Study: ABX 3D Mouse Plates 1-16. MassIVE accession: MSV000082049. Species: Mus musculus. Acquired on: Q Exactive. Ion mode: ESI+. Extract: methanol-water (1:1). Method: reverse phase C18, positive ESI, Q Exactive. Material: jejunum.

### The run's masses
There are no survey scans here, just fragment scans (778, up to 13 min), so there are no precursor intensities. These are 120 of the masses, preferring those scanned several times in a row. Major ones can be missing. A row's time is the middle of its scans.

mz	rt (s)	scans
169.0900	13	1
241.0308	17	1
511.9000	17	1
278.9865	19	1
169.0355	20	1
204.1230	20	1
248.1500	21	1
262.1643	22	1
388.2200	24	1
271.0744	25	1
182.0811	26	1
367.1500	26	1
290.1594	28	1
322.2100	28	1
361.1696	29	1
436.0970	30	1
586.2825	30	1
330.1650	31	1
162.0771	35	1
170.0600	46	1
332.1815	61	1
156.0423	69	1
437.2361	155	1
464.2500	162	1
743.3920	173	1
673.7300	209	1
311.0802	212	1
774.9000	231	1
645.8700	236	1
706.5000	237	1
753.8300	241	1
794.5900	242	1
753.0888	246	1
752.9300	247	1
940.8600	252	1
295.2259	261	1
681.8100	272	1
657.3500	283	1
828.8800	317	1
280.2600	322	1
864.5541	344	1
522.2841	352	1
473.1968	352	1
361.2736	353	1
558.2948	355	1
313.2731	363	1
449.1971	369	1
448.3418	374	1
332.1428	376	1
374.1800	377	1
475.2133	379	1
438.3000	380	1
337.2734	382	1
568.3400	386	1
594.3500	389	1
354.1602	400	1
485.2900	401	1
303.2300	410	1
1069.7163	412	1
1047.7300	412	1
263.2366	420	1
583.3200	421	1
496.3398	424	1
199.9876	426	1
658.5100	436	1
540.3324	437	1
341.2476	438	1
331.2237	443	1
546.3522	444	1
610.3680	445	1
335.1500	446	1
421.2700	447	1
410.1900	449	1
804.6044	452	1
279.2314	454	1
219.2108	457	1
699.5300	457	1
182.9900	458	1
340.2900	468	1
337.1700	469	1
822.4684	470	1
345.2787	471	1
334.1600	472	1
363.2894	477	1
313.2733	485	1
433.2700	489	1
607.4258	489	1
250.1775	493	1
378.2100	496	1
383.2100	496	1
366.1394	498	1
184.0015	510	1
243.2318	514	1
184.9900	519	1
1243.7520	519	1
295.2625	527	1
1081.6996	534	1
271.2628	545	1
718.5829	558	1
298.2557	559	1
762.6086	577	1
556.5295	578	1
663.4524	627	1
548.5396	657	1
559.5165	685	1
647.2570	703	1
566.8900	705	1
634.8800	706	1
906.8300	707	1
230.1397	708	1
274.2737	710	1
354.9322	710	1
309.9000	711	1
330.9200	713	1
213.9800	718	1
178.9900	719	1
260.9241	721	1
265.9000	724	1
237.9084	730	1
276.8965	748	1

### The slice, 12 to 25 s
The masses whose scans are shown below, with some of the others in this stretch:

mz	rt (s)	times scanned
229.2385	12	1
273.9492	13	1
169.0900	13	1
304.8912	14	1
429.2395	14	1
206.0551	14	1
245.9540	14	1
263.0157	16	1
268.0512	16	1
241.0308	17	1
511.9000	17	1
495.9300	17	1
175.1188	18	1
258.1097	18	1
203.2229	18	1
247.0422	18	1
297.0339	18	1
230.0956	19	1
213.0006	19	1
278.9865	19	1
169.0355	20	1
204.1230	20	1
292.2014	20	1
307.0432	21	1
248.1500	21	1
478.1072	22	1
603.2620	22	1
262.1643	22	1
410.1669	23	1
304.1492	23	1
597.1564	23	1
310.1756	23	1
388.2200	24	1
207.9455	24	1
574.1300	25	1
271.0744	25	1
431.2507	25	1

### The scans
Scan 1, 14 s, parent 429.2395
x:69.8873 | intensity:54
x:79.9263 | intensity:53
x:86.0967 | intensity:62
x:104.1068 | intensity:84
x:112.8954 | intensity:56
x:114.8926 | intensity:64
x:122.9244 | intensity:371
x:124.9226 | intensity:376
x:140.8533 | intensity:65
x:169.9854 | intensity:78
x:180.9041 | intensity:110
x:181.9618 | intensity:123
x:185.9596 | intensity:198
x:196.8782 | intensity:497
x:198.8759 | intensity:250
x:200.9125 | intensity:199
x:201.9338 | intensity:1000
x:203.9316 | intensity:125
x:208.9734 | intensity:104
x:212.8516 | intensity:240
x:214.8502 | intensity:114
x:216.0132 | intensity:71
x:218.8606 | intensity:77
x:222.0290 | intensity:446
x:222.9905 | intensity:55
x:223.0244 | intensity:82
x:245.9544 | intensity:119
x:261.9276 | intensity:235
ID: Small ions: 104.1068 C5H14NO+, 86.0967 C5H12N+. No confident formula. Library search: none.

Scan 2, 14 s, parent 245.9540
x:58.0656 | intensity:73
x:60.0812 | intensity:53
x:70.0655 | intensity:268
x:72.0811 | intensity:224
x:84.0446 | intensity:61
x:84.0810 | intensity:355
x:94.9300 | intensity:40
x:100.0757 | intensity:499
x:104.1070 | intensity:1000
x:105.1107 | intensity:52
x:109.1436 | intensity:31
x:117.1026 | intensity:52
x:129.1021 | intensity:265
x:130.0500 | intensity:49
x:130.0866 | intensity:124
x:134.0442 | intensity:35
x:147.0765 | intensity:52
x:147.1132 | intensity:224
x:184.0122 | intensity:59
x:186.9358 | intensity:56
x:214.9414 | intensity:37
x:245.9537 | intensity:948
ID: No confident formula. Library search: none.

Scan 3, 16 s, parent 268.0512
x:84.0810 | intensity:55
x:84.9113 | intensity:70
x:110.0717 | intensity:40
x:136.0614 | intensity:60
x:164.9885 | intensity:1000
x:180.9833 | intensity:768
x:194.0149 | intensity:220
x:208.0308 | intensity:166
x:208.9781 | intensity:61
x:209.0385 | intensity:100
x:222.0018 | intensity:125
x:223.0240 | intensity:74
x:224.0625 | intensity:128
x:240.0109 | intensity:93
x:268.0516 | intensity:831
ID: Likely Ergothioneine, C[N+](C)(C)C(Cc1cnc([S-])[nH]1)C(=O)O (C9H15N3O2S, [M+K]+). Estimated probability 0.72. Class: Carboxylic acids and derivatives. Another ion of the same compound would help confirm this.
Peak formulas, by exact mass:
  84.0810: C5H10N+
  110.0717: C5H8N3+ histidine immonium
  164.9885: C5H6KN2S+
  180.9833: C5H6KN2OS+ (C4H9NO lost)
  194.0149: C6H9KN3S+ (C3H6O2 lost)
  208.0308: C7H11KN3S+ (C2H4O2 lost)
  208.9781: C6H6KN2O2S+ (C3H9N lost)
  224.0625: C8H15KN3S+ (CO2 lost)
  268.0516: precursor

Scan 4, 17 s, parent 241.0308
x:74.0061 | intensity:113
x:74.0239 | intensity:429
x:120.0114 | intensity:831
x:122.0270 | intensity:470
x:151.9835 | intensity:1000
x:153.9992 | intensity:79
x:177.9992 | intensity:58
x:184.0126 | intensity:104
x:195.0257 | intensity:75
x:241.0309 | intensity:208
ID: Neutral formula C6H12N2O4S2 ([M+H]+); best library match Cystine, SMILES NC(CSSCC(N)C(=O)O)C(=O)O. Compound class: Carboxylic acids and derivatives.
Peak formulas, by exact mass:
  74.0061: C2H4NS+
  74.0239: C2H4NO2+
  120.0114: C3H6NO2S+
  122.0270: C3H8NO2S+
  151.9835: C3H6NO2S2+ (C3H7NO2 lost)
  153.9992: C3H8NO2S2+ (C3H5NO2 lost)
  177.9992: C5H8NO2S2+ (CH5NO2 lost)
  195.0257: C5H11N2O2S2+ (CH2O2 lost)
  241.0309: precursor

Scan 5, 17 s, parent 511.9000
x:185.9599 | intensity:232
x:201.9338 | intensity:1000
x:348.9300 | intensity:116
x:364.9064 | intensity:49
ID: Reads as inorganic or metal-containing ion. Estimated probability 0.80.

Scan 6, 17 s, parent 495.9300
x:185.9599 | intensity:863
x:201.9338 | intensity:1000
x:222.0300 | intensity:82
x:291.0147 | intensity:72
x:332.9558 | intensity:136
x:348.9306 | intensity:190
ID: Reads as inorganic or metal-containing ion. Estimated probability 0.80.

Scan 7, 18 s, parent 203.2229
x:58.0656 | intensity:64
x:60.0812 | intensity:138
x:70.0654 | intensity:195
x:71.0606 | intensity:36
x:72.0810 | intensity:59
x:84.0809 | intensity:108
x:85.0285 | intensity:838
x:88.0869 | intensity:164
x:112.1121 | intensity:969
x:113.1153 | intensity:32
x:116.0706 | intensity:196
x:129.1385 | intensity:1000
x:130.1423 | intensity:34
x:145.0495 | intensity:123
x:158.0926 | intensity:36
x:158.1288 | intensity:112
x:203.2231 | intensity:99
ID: Spermine, NCCCNCCCCNCCCN; C10H26N4, [M+H]+. No standard was run. Some main peaks are unassigned, so the spectrum may be mixed.

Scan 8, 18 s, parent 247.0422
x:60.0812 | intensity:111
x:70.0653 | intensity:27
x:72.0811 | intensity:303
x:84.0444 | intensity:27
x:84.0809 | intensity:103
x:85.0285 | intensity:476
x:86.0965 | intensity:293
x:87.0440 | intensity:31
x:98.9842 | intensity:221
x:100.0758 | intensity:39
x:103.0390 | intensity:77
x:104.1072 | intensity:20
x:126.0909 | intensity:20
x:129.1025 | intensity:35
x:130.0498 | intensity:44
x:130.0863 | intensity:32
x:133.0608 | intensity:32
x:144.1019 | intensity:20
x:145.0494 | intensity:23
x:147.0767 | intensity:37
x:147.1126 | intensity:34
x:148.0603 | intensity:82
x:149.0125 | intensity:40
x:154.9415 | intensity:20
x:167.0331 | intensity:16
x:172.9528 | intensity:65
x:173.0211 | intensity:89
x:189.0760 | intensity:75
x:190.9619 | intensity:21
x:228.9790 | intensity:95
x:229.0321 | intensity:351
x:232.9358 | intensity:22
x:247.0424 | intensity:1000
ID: Neutral losses: H2O to 229.0321. Small ions: 103.0390 C4H7O3+, 87.0440 C4H7O2+, 85.0285 C4H5O2+, 84.0444 C4H6NO+. Candidate ion formulas, none certain: C5H15N2O5S2+ 0.16. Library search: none.

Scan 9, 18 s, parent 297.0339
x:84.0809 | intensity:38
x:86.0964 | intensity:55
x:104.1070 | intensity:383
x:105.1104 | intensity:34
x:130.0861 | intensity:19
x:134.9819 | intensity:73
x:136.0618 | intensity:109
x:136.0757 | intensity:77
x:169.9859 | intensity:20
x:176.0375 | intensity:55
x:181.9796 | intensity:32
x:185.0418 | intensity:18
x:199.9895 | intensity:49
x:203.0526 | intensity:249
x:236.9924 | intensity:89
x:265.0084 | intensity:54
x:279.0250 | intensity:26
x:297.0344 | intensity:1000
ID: Neutral losses: CH4O to 265.0084, C6H10O5 to 134.9819. Small ions: 86.0964 C5H12N+, 84.0809 C5H10N+. No confident formula. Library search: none.

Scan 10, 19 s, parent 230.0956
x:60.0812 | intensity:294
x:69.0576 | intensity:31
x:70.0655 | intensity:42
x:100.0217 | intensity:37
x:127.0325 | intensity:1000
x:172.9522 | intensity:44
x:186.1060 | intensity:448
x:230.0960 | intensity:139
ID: Comes out with scan 3, and together they fit one molecule, C9H15N3O2S, as [M+K]+ there and [M+H]+ here. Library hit: Ergothioneine; C9H15N3O2S; [M+H]+; C[N+](C)(C)C(Cc1c[nH]c(=S)[nH]1)C(=O)[O-]. Belongs to Organic acids and derivatives / Carboxylic acids and derivatives.
Peak formulas, by exact mass:
  60.0812: C3H10N+ protonated trimethylamine
  100.0217: C4H6NS+
  127.0325: C5H7N2S+
  186.1060: C8H16N3S+ (CO2 lost)
  230.0960: precursor

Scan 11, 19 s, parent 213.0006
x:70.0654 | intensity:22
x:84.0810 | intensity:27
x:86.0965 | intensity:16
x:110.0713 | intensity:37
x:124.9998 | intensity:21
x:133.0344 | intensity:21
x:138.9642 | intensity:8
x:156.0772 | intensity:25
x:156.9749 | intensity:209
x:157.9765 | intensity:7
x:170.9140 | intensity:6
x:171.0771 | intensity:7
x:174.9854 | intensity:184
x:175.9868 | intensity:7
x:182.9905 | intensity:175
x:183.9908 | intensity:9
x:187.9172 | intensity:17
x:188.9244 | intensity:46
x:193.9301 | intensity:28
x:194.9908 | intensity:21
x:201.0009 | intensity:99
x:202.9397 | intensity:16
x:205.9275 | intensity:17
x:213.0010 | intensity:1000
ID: Neutral losses: H2O to 194.9908, CH2O to 182.9905. No confident formula. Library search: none.

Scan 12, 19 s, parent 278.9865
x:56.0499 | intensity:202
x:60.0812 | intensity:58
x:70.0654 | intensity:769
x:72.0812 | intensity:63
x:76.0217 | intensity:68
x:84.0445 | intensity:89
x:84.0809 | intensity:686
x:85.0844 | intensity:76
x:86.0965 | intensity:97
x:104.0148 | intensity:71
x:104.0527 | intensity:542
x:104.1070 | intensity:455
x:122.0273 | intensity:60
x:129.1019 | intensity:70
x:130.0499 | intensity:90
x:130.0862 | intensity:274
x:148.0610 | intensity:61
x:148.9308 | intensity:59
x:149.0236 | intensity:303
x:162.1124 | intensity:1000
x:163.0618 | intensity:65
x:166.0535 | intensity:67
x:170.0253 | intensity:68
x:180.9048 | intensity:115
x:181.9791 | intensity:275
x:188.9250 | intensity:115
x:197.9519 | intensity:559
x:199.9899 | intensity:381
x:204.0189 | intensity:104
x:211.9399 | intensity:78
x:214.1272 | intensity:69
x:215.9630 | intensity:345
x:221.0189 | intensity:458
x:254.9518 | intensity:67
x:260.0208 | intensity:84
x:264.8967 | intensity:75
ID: Elutes with scan 4, and together they fit one molecule, C6H12N2O4S2, as [M+H]+ there and [M+K]+ here. So this ion is probably C6H12KN2O4S2+.
Peak formulas, by exact mass:
  56.0499: C3H6N+
  60.0812: C3H10N+
  70.0654: C4H8N+
  72.0812: C4H10N+
  76.0217: C2H6NS+
  84.0445: C4H6NO+
  84.0809: C5H10N+
  86.0965: C5H12N+
  104.0527: C4H10NS+
  122.0273: C3H8NO2S+
  130.0499: C5H8NO3+
  130.0862: C6H12NO2+
  148.0610: C5H10NO4+
  148.9308: CH2KO4S+
  166.0535: C5H12NO3S+
  180.9048: C4KNOS2+•

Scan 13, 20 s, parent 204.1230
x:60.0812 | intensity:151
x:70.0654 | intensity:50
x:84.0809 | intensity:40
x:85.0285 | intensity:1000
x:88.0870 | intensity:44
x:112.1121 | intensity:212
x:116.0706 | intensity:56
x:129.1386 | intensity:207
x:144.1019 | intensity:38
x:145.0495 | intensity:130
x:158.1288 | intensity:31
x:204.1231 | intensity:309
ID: [M]+ of C9H18NO4; a weak lead is Acetylcarnitine, CC(=O)OC(CC(=O)O)C[N+](C)(C)C or something close to it. Estimated probability 0.69.
Peak formulas, by exact mass:
  60.0812: C3H10N+
  70.0654: C4H8N+
  85.0285: C4H5O2+
  112.1121: C7H14N+ (C2H4O4 lost)
  116.0706: C5H10NO2+ (C4H8O2 lost)
  145.0495: C6H9O4+ (C3H9N lost)
  204.1231: precursor

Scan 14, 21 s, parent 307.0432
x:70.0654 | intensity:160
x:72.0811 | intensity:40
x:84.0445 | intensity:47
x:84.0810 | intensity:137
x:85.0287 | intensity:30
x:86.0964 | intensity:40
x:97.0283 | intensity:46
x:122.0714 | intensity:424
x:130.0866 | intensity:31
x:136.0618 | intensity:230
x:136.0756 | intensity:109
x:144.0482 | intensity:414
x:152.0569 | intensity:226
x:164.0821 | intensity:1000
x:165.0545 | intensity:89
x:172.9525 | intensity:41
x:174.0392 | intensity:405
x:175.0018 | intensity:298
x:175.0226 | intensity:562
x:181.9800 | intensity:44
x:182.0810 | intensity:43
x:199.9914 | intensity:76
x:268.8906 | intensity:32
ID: Tentative composition C10H12KN4O5+. Another ion of the same compound would help confirm this. Estimated probability 0.50.
Peak formulas, by exact mass:
  70.0654: C4H8N+
  84.0445: C4H6NO+
  84.0810: C5H10N+
  97.0283: C5H5O2+
  122.0714: C6H8N3+
  136.0756: C8H10NO+
  164.0821: C8H10N3O+
  174.0392: C6H8NO5+
  175.0018: C5H4KN4O+
  182.0810: C9H12NO3+

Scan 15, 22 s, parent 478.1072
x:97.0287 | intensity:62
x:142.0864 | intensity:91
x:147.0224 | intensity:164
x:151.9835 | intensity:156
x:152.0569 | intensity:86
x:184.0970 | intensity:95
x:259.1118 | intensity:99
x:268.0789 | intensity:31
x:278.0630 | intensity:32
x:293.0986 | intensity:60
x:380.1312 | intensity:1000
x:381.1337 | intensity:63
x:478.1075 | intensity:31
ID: Neutral losses: H3PO4 to 380.1312. Small ions: 142.0864 C7H12NO2+, 97.0287 C5H5O2+. No confident formula. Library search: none.

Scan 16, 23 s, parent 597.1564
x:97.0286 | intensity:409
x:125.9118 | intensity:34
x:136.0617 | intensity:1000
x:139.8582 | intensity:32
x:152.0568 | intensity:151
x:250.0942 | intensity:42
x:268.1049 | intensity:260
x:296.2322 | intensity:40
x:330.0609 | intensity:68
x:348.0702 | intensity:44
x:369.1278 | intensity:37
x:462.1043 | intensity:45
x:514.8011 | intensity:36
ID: [M+H]+ of C20H25N10O10P; a weak lead is Nc1ncnc2c1ncn2C1OC(COP(=O)(O)OC2C(CO)OC(n3cnc4c(N)ncnc43)C2O)C(O)C1O or something close to it. Estimated probability 0.52. Class: Purine nucleotides.
Candidates for C20H25N10O10P [M+H]+, with the chance of each:
  0.32 Nc1ncnc2c1ncn2C1OC(COP(=O)(O)OC2C(CO)OC(n3cnc4c(N)ncnc43)C2O)C(O)C1O
  0.10 Nc1ncnc2c1ncn2C1OC(COP(=O)(O)OC2C(O)C(CO)OC2n2cnc3c(N)ncnc32)C(O)C1O
  0.04 Nc1ncnc2c1ncn2C1OC(COP(=O)(O)OCC2OC(n3cnc4c(N)ncnc43)C(O)C2O)C(O)C1O
  0.04 COC1OC(n2cnc3c(N)ncnc32)C(O)C1OP(=O)(O)OCC1OC(n2cnc3c(N)ncnc32)C(O)C1O
  0.50 other
Peak formulas, by exact mass:
  97.0286: C5H5O2+
  136.0617: C5H6N5+
  152.0568: C5H6N5O+
  462.1043: C16H17N9O6P+

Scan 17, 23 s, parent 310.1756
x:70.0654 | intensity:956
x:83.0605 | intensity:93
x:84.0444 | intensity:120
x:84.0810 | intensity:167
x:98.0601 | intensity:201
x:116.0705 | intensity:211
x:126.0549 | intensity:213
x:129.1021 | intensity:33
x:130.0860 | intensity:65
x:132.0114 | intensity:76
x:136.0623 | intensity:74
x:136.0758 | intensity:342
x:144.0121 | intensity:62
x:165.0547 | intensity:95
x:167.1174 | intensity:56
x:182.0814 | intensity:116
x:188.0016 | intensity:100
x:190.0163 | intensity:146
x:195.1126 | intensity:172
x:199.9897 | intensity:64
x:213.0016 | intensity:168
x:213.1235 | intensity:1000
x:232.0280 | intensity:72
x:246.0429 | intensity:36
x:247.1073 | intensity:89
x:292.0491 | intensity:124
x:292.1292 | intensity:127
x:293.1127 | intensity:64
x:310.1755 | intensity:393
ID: [M+H]+ of C15H23N3O4; a weak lead is Pro-Pro-Pro, O=C(O)C1CCCN1C(=O)C1CCCN1C(=O)C1CCCN1 or something close to it. Estimated probability 0.69. Class: Polypeptides.
Peak formulas, by exact mass:
  70.0654: C4H8N+
  83.0605: C4H7N2+
  84.0444: C4H6NO+
  84.0810: C5H10N+
  98.0601: C5H8NO+
  116.0705: C5H10NO2+
  126.0549: C6H8NO2+
  130.0860: C6H12NO2+
  136.0758: C8H10NO+
  165.0547: C9H9O3+
  167.1174: C9H15N2O+
  182.0814: C9H12NO3+
  195.1126: C10H15N2O2+
  213.1235: C10H17N2O3+ (C5H7NO lost)
  247.1073: C13H15N2O3+
  310.1755: precursor

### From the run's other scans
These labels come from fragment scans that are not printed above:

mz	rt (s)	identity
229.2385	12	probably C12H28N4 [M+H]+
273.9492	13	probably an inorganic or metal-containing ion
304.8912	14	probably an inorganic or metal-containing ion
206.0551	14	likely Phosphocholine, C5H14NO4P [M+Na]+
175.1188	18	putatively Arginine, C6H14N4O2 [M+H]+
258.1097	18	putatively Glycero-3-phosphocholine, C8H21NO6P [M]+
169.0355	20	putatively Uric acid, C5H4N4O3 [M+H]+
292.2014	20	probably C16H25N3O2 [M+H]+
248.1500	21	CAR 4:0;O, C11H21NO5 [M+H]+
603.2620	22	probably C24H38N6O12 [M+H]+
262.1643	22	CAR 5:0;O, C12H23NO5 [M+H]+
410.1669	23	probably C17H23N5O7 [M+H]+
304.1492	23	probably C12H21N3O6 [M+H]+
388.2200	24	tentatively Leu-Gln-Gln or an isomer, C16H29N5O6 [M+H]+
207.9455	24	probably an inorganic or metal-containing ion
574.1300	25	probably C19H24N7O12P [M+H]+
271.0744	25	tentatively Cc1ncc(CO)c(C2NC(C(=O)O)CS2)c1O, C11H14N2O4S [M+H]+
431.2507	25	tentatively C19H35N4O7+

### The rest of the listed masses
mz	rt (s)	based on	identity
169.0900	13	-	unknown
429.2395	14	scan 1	unknown
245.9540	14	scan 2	unknown
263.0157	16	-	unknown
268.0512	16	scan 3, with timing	probably [M+K]+ of the molecule that gives 230.0956 (putatively Ergothioneine)
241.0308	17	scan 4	putatively Cystine, C6H12N2O4S2 [M+H]+
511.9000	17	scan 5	probably an inorganic or metal-containing ion
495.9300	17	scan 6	probably an inorganic or metal-containing ion
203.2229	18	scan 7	likely Spermine, C10H26N4 [M+H]+ (the spectrum may be mixed)
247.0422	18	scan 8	unknown
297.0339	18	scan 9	unknown
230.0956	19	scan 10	putatively Ergothioneine, C9H15N3O2S [M+H]+
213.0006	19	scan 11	unknown
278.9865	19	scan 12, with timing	probably [M+K]+ of the molecule that gives 241.0308 (putatively Cystine)
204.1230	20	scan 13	tentatively Acetylcarnitine or an isomer, C9H18NO4 [M]+
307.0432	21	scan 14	tentatively C10H12KN4O5+
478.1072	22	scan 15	unknown
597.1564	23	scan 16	tentatively Nc1ncnc2c1ncn2C1OC(COP(=O)(O)OC2C(CO)OC(n3cnc4c(N)ncnc43)C2O)C(O)C1O or an isomer, C20H25N10O10P [M+H]+
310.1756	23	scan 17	tentatively Pro-Pro-Pro or an isomer, C15H23N3O4 [M+H]+

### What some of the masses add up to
- At 17 s, 2 masses probably come from one molecule, putatively Cystine (C6H12N2O4S2): 241.0308 [M+H]+ and 278.9865 [M+K]+.
- At 19 s, 2 masses probably come from one molecule, putatively Ergothioneine (C9H15N3O2S): 230.0956 [M+H]+ and 268.0512 [M+K]+.